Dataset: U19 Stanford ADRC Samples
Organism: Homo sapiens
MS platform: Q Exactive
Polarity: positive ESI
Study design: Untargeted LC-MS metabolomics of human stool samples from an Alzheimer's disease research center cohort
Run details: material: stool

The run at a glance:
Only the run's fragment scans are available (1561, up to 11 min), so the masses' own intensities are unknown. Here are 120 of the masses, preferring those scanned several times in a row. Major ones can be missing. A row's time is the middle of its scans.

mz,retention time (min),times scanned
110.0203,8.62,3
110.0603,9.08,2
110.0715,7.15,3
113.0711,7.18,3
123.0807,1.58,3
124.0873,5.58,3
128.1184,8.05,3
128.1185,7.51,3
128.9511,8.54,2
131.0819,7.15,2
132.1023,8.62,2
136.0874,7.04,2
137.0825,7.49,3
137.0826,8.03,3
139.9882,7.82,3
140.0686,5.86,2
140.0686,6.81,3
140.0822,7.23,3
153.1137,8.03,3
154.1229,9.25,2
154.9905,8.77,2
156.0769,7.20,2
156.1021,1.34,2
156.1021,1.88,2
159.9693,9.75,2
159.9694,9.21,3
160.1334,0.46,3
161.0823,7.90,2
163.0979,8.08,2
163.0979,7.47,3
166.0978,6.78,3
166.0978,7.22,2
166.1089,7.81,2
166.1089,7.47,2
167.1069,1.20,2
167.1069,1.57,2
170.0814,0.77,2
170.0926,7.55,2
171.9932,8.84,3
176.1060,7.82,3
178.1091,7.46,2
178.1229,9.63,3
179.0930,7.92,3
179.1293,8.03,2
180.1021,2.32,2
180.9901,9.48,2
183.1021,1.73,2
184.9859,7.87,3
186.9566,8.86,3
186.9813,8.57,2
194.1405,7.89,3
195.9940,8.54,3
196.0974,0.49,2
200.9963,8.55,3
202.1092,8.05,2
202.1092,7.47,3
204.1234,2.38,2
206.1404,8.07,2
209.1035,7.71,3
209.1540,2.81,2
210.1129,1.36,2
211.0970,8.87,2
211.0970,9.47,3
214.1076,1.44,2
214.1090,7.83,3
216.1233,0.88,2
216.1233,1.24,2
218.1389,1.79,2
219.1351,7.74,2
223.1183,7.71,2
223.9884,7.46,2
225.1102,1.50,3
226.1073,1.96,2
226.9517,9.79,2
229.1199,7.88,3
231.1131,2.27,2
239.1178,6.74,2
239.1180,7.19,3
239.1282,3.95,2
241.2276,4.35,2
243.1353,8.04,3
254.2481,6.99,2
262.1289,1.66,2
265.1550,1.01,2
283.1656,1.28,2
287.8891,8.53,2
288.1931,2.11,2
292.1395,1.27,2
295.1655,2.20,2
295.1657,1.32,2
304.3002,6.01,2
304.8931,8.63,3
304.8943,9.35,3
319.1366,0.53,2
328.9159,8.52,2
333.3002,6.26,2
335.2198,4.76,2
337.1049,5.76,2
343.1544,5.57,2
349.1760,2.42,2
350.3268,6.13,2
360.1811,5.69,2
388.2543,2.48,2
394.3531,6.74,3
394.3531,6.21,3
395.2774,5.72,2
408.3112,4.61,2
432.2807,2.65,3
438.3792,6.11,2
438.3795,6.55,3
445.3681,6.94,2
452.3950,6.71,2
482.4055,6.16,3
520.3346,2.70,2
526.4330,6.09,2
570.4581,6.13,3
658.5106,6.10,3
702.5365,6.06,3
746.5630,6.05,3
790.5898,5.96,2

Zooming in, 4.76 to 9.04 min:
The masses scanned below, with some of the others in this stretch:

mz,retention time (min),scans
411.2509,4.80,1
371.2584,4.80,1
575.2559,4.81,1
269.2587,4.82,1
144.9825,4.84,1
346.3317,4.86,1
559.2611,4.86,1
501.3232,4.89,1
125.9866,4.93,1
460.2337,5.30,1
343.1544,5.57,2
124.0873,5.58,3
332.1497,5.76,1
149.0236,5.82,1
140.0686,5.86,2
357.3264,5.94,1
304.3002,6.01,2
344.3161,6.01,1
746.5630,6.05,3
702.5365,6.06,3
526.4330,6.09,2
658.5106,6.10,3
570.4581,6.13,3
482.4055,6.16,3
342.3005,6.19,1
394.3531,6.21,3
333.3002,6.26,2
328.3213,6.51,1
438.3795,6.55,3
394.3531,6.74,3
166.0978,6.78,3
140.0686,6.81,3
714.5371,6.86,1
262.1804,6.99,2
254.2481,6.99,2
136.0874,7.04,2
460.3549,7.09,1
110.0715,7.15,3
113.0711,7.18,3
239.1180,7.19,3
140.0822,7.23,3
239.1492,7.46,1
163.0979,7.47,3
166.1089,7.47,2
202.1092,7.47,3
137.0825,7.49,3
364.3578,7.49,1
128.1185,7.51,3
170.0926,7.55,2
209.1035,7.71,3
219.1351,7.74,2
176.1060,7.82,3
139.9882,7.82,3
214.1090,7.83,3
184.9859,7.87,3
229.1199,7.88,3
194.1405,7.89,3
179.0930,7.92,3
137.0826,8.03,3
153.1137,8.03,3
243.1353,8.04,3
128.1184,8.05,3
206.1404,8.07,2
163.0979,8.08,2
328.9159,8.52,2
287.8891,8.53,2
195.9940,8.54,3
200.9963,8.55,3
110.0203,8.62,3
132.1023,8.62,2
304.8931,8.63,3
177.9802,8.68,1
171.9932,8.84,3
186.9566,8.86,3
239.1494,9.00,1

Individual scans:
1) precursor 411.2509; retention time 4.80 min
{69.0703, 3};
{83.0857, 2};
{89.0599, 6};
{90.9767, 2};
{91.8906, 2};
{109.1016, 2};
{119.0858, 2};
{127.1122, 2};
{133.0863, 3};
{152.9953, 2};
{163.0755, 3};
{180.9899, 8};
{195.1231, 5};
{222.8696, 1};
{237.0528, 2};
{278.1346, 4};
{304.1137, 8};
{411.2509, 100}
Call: Likely formula C24H36O4 ([M+Na]+, ion C24H36NaO4+). Class: Steroids and steroid derivatives. Another ion of the same compound would help confirm this.
Assigned peaks: 69.0703 C5H9+; 83.0857 C6H11+; 109.1016 C8H13+; 119.0858 C9H11+; 127.1122 C8H15O+; 163.0755 C10H11O2+; 411.2509 C24H36NaO4+ precursor

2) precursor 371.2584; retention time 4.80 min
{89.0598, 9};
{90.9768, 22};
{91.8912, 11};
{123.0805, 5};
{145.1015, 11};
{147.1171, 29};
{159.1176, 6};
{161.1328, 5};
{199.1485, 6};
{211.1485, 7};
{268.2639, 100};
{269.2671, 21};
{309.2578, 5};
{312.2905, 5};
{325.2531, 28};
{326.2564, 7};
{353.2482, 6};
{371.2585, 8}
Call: Ion formula C24H35O3+; adduct and structure open. A better scan would help confirm this. Much of the strong signal is not assigned to this ion.

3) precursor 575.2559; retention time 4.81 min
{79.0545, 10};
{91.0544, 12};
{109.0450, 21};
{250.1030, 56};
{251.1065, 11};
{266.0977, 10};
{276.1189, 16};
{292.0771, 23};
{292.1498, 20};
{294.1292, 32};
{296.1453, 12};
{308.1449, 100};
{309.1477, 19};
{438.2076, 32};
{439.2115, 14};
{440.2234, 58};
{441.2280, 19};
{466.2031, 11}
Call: Likely formula C33H35FN2O6 ([M+H]+, ion C33H36FN2O6+). Class: Pyrroles.
Assigned peaks: 79.0545 C6H7+; 91.0544 C7H7+; 109.0450 C7H6F+; 250.1030 C17H13FN+; 276.1189 C19H15FN+; 292.1498 C20H19FN+; 296.1453 C19H19FNO+
Chance of each structure for C33H35FN2O6 [M+H]+: ortho-Hydroxyatorvastatin, CC(C)c1c(C(=O)Nc2ccccc2O)c(-c2ccccc2)c(-c2ccc(F)cc2)n1CCC(O)CC(O)CC(=O)O: 27%; para-Hydroxyatorvastatin, CC(C)c1c(C(=O)Nc2ccc(O)cc2)c(-c2ccccc2)c(-c2ccc(F)cc2)n1CCC(O)CC(O)CC(=O)O: 17%; none of these: 56%

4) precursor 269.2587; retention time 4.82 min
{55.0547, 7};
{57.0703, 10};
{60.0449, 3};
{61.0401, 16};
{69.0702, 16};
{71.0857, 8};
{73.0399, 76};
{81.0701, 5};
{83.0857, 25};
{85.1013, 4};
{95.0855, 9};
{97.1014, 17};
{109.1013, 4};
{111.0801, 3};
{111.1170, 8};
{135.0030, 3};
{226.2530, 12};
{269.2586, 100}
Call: Likely formula C16H32N2O ([M+H]+, ion C16H33N2O+).
Assigned peaks: 55.0547 C4H7+; 57.0703 C4H9+; 60.0449 C2H6NO+; 69.0702 C5H9+; 71.0857 C5H11+ loss of C11H22N2O; 73.0399 C2H5N2O+ loss of C14H28; 81.0701 C6H9+ loss of C10H24N2O; 83.0857 C6H11+ loss of C10H22N2O; 85.1013 C6H13+ loss of C10H20N2O; 95.0855 C7H11+ loss of C9H22N2O; 97.1014 C7H13+ loss of C9H20N2O; 109.1013 C8H13+ loss of C8H20N2O; 111.0801 C7H11O+ loss of C9H22N2; 111.1170 C8H15+ loss of C8H18N2O; 226.2530 C15H32N+ loss of HNCO; 269.2586 C16H33N2O+ precursor

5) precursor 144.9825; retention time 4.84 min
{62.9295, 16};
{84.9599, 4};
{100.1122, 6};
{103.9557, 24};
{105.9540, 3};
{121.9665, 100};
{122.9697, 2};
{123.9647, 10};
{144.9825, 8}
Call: Reads as inorganic or metal-containing ion.

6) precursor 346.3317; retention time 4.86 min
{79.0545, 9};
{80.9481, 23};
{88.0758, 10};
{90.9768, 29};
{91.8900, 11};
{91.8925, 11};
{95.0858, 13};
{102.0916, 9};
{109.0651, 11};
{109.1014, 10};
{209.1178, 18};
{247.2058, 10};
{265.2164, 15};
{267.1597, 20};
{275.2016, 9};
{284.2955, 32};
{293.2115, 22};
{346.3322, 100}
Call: Tentative composition C20H44NO3+.

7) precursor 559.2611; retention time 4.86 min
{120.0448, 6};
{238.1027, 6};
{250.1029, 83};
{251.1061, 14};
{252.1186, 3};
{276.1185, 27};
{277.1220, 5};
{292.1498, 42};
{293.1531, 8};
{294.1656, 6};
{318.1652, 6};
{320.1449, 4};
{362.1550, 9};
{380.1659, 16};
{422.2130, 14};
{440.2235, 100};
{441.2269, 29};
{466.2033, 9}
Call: Likely formula C33H35FN2O5 ([M+H]+, ion C33H36FN2O5+). Class: Pyrroles.
Assigned peaks: 238.1027 C16H13FN+; 250.1029 C17H13FN+; 276.1185 C19H15FN+; 292.1498 C20H19FN+; 294.1656 C20H21FN+; 318.1652 C22H21FN+

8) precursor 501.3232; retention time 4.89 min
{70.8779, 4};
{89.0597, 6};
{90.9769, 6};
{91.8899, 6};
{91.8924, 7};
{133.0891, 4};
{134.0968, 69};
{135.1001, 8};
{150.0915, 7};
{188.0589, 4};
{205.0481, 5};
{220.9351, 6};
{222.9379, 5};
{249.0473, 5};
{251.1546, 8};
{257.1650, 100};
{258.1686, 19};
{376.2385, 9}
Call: Low-mass fragments fit 150.0915 C9H12NO+, 134.0968 C9H12N+, 89.0597 C4H9O2+. No confident formula. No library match.

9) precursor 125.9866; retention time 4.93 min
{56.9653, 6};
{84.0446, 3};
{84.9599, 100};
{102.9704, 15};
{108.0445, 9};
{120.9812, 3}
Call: Probably not a sample metabolite as such: calcium adduct ion, CaC3H4NO2+.

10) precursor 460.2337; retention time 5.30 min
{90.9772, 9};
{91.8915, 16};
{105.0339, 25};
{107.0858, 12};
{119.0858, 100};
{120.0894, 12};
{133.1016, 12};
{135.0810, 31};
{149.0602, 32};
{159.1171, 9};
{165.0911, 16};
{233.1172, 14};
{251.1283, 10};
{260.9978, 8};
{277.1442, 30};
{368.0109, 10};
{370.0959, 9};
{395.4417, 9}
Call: Likely formula C25H30O7 ([M+NH4]+, ion C25H34NO7+).
Assigned peaks: 105.0339 C7H5O+; 107.0858 C8H11+; 119.0858 C9H11+; 133.1016 C10H13+; 135.0810 C9H11O+; 149.0602 C9H9O2+; 159.1171 C12H15+; 165.0911 C10H13O2+; 233.1172 C14H17O3+; 251.1283 C14H19O4+; 277.1442 C16H21O4+ loss of C9H13NO3

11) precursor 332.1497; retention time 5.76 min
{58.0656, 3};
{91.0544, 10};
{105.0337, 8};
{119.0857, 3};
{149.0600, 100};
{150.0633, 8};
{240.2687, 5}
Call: Ion formula C18H22NO5+; adduct and structure open. Class: Benzene and substituted derivatives.
Assigned peaks: 91.0544 C7H7+; 105.0337 C7H5O+; 149.0600 C9H9O2+ loss of C9H13NO3

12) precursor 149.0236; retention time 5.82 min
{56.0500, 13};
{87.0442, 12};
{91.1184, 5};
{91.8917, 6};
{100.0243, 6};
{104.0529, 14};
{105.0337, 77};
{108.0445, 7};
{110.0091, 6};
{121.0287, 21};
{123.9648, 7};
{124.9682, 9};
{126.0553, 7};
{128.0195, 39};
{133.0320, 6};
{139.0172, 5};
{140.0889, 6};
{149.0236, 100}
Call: Ion formula C8H5O3+; adduct and structure open.
Assigned peaks: 105.0337 C7H5O+ loss of CO2; 121.0287 C7H5O2+ loss of CO; 149.0236 C8H5O3+ precursor

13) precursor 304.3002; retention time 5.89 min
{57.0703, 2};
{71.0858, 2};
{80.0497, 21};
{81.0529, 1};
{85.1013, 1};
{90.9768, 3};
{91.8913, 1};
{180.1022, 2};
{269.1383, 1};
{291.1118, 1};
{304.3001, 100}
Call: [M]+ of C21H38N: Cetylpyridinium, CCCCCCCCCCCCCCCC[n+]1ccccc1, or an isomer much like it. Class: Pyridines and derivatives.
Assigned peaks: 57.0703 C4H9+; 71.0858 C5H11+; 80.0497 C5H6N+; 85.1013 C6H13+; 304.3001 C21H38N+ precursor

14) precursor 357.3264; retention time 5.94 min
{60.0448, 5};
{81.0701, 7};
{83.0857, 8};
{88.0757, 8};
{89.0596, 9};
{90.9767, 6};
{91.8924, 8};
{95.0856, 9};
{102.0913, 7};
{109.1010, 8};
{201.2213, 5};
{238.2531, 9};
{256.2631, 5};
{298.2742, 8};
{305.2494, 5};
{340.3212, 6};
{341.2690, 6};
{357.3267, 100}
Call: Tentative composition C24H41N2+.

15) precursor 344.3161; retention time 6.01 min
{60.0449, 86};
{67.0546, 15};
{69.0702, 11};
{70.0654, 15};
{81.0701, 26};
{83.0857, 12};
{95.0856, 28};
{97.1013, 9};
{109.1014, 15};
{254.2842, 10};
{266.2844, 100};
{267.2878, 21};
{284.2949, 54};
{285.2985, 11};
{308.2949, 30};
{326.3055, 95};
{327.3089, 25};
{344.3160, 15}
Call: Lipid Cer 20:0;O2 (C20H41NO3, [M+H]+); chains and positions are not fixed.
Assigned peaks: 60.0449 C2H6NO+; 67.0546 C5H7+; 69.0702 C5H9+; 70.0654 C4H8N+; 81.0701 C6H9+; 83.0857 C6H11+; 95.0856 C7H11+; 97.1013 C7H13+; 109.1014 C8H13+; 254.2842 C17H36N+ loss of C3H6O3; 266.2844 C18H36N+ loss of C2H6O3; 284.2949 C18H38NO+ loss of C2H4O2; 308.2949 C20H38NO+ loss of 2 H2O; 326.3055 C20H40NO2+ loss of H2O; 344.3160 C20H42NO3+ precursor

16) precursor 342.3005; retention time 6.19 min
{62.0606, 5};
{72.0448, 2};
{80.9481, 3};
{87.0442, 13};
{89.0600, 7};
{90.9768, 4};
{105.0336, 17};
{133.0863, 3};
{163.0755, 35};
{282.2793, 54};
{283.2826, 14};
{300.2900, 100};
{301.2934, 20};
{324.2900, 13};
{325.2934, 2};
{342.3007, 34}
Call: Likely formula C20H39NO3 ([M+H]+, ion C20H40NO3+).
Assigned peaks: 62.0606 C2H8NO+; 87.0442 C4H7O2+; 105.0336 C7H5O+; 282.2793 C18H36NO+ loss of C2H4O2; 300.2900 C18H38NO2+ loss of C2H2O; 324.2900 C20H38NO2+ loss of H2O; 342.3007 C20H40NO3+ precursor

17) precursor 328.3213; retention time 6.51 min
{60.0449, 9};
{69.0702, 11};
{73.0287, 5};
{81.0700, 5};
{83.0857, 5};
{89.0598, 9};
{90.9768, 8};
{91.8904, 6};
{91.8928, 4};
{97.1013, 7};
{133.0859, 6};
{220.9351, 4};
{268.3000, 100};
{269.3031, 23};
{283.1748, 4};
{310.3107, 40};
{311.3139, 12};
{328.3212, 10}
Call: Likely formula C20H41NO2 ([M+H]+, ion C20H42NO2+).
Assigned peaks: 60.0449 C2H6NO+; 69.0702 C5H9+; 73.0287 C3H5O2+; 81.0700 C6H9+; 83.0857 C6H11+; 97.1013 C7H13+; 268.3000 C18H38N+ loss of C2H4O2; 310.3107 C20H40NO+ loss of H2O; 328.3212 C20H42NO2+ precursor
Chance of each structure for C20H41NO2 [M+H]+: N-[(2S,3R)-3-hydroxyoctadecan-2-yl]acetamide, CCCCCCCCCCCCCCCC(O)C(C)NC(C)=O: 49%; none of these: 51%

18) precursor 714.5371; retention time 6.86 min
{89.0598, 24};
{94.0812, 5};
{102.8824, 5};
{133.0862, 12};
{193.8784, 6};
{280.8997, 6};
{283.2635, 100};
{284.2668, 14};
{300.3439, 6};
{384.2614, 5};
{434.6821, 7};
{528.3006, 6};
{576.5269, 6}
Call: Low-mass fragments fit 133.0862 C6H13O3+, 89.0598 C4H9O2+. No confident formula. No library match.

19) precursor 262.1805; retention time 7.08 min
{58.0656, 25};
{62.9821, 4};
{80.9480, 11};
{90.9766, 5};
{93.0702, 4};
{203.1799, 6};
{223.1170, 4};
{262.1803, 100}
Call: Tentative composition C16H24NO2+.
Assigned peaks: 58.0656 C3H8N+; 93.0702 C7H9+ loss of C9H15NO2; 203.1799 C15H23+ loss of CHNO2; 262.1803 C16H24NO2+ precursor
Chance of each structure for C16H25NO3 [M+H-H2O]+: Axomadol, COc1cccc(C2(O)CC(O)CCC2CN(C)C)c1: 13%; none of these: 87%

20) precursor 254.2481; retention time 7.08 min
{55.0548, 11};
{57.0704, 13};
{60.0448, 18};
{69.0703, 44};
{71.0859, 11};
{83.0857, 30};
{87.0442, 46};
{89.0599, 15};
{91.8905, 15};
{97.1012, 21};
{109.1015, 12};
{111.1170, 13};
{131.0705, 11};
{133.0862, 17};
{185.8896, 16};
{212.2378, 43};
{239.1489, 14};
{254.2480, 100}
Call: Ion formula C16H32NO+; adduct and structure open.
Assigned peaks: 55.0548 C4H7+ loss of C12H25NO; 57.0704 C4H9+ loss of C12H23NO; 60.0448 C2H6NO+ loss of C14H26; 69.0703 C5H9+ loss of C11H23NO; 71.0859 C5H11+ loss of C11H21NO; 83.0857 C6H11+ loss of C10H21NO; 97.1012 C7H13+ loss of C9H19NO; 109.1015 C8H13+ loss of C8H19NO; 111.1170 C8H15+ loss of C8H17NO; 212.2378 C14H30N+ loss of C2H2O; 254.2480 C16H32NO+ precursor
Chance of each structure: N-[(Z)-tetradec-9-enyl]acetamide, CCCCC=CCCCCCCCCNC(C)=O as [M+H]+: 17%; N-(3-hydroxytetradecan-2-yl)acetamide, CCCCCCCCCCCC(O)C(C)NC(C)=O as [M+H-H2O]+: 11%; none of these: 72%

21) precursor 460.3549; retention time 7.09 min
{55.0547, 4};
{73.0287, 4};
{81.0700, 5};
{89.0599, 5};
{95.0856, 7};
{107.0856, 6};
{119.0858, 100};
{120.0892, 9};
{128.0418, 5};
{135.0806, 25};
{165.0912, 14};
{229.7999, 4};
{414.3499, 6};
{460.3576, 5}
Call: Candidate ion formulas, none certain: C27H46N3O3+, score 0.59; C25H51NO4P+, score 0.39. If right, neutral C27H45N3O3, [M+H]+. If C27H46N3O3+: peaks explained: 414.3499 C26H44N3O+, 165.0912 C10H13O2+, 135.0806 C9H11O+, 119.0858 C9H11+, 107.0856 C8H11+, 95.0856 C7H11+, 81.0700 C6H9+, 73.0287 C3H5O2+. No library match.

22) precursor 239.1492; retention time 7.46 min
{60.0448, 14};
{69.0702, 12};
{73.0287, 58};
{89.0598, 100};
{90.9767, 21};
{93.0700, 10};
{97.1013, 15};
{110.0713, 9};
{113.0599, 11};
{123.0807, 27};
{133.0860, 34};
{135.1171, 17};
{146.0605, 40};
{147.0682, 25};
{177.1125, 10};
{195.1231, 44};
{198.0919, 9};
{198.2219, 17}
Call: [M+H]+ of C10H22O6; a weak lead is pentaethylene glycol, OCCOCCOCCOCCOCCO or something close to it.
Assigned peaks: 69.0702 C5H9+; 73.0287 C3H5O2+; 89.0598 C4H9O2+ loss of C6H14O4; 93.0700 C7H9+; 97.1013 C7H13+; 113.0599 C6H9O2+; 123.0807 C8H11O+; 133.0860 C6H13O3+ loss of C4H10O3; 177.1125 C8H17O4+ loss of C2H6O2; 195.1231 C8H19O5+ loss of C2H4O
Chance of each structure for C10H22O6 [M+H]+: pentaethylene glycol, OCCOCCOCCOCCOCCO: 43%; none of these: 57%

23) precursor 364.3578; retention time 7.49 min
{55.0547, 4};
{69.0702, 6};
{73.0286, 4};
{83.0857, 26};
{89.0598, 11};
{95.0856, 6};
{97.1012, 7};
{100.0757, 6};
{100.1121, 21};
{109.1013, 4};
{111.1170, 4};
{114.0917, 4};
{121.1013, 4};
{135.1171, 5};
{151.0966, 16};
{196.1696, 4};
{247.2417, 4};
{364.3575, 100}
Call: Ion formula C24H46NO+; adduct and structure open.
Assigned peaks: 55.0547 C4H7+; 69.0702 C5H9+; 83.0857 C6H11+; 95.0856 C7H11+; 97.1012 C7H13+; 100.0757 C5H10NO+; 100.1121 C6H14N+; 109.1013 C8H13+; 111.1170 C8H15+; 114.0917 C6H12NO+; 121.1013 C9H13+; 135.1171 C10H15+; 196.1696 C12H22NO+ loss of C12H24; 247.2417 C18H31+ loss of C6H15NO; 364.3575 C24H46NO+ precursor

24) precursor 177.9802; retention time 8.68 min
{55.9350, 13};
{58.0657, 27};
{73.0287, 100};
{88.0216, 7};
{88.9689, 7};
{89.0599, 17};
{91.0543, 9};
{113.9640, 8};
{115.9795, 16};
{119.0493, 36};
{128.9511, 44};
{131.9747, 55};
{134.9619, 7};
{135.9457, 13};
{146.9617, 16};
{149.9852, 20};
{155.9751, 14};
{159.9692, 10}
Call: Losses from the precursor: H2O to 159.9692, CO to 149.9852, CH2O2 to 131.9747. No confident formula. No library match.

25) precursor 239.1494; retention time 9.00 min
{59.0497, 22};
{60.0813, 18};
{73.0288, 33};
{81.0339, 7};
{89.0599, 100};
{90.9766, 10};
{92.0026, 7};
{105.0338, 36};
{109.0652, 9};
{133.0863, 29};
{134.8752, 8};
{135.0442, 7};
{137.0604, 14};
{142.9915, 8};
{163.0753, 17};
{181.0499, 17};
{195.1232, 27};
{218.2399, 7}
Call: [M+H]+ of C10H22O6; probably pentaethylene glycol, OCCOCCOCCOCCOCCO or a near isomer. Class: Organooxygen compounds.
Assigned peaks: 59.0497 C3H7O+ loss of C7H16O5; 73.0288 C3H5O2+; 81.0339 C5H5O+; 89.0599 C4H9O2+ loss of C6H14O4; 105.0338 C7H5O+; 109.0652 C7H9O+; 133.0863 C6H13O3+ loss of C4H10O3; 137.0604 C8H9O2+; 195.1232 C8H19O5+ loss of C2H4O
Chance of each structure for C10H22O6 [M+H]+: pentaethylene glycol, OCCOCCOCCOCCOCCO: 34%; none of these: 66%

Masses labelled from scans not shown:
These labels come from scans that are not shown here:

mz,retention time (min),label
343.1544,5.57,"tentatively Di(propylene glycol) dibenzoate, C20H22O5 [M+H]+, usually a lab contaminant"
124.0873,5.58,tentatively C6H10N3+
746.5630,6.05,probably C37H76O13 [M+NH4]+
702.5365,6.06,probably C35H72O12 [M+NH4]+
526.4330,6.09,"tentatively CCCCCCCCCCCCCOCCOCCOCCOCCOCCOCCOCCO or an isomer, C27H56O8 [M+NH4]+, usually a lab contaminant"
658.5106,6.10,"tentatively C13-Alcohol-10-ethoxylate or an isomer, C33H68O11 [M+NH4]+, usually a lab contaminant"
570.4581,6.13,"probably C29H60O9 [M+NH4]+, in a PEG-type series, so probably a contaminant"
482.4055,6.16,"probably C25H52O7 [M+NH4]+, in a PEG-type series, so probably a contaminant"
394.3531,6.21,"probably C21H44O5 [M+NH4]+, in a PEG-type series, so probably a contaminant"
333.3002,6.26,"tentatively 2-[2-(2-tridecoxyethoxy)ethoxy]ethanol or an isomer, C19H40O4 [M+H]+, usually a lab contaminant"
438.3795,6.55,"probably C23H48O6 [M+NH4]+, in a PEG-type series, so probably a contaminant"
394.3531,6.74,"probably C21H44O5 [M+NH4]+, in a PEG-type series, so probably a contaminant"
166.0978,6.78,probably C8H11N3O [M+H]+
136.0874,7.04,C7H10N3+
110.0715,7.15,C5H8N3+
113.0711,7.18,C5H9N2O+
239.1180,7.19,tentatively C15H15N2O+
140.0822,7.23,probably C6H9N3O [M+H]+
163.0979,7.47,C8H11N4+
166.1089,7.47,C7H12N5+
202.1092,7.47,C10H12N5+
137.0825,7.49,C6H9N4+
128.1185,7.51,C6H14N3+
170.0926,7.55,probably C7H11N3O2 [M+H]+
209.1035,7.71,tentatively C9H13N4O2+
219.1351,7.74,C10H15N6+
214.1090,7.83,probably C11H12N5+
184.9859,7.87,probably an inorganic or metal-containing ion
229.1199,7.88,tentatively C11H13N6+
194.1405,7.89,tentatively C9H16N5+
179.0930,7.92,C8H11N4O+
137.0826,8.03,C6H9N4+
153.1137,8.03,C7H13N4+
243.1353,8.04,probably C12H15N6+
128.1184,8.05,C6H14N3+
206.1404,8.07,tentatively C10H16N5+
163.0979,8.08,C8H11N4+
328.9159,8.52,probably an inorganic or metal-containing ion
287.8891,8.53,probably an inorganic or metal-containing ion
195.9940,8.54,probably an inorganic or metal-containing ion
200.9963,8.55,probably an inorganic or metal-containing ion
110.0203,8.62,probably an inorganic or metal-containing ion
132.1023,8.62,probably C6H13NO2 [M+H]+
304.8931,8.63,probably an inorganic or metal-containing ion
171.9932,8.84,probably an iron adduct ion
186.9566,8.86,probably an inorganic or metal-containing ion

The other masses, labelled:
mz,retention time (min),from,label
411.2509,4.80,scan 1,probably C24H36O4 [M+Na]+
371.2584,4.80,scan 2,probably C24H35O3+ (the spectrum may be mixed)
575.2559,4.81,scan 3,probably C33H35FN2O6 [M+H]+
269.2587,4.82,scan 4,probably C16H32N2O [M+H]+
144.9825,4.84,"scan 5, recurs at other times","probably an inorganic or metal-containing ion (perhaps background, or a peak's tail)"
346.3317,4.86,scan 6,tentatively C20H44NO3+
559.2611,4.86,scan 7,probably C33H35FN2O5 [M+H]+
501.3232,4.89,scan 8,no label
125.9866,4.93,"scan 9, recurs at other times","probably a calcium adduct ion (perhaps background, or a peak's tail)"
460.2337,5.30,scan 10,probably C25H30O7 [M+NH4]+
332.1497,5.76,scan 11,C18H22NO5+
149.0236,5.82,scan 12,C8H5O3+
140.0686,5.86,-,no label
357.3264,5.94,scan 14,tentatively C24H41N2+
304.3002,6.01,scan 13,"Cetylpyridinium or an isomer, C21H38N [M]+, usually a lab contaminant"
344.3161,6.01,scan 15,"Cer 20:0;O2, C20H41NO3 [M+H]+"
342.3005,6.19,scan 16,probably C20H39NO3 [M+H]+
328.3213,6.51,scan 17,probably C20H41NO2 [M+H]+
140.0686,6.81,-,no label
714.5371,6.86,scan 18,no label
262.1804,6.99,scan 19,tentatively C16H24NO2+
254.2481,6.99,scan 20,C16H32NO+
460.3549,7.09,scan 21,no label
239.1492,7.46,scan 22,"tentatively pentaethylene glycol or an isomer, C10H22O6 [M+H]+, usually a lab contaminant"
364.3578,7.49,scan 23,C24H46NO+
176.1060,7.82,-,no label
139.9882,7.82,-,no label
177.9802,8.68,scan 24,no label
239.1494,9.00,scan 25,"likely pentaethylene glycol or an isomer, C10H22O6 [M+H]+, usually a lab contaminant"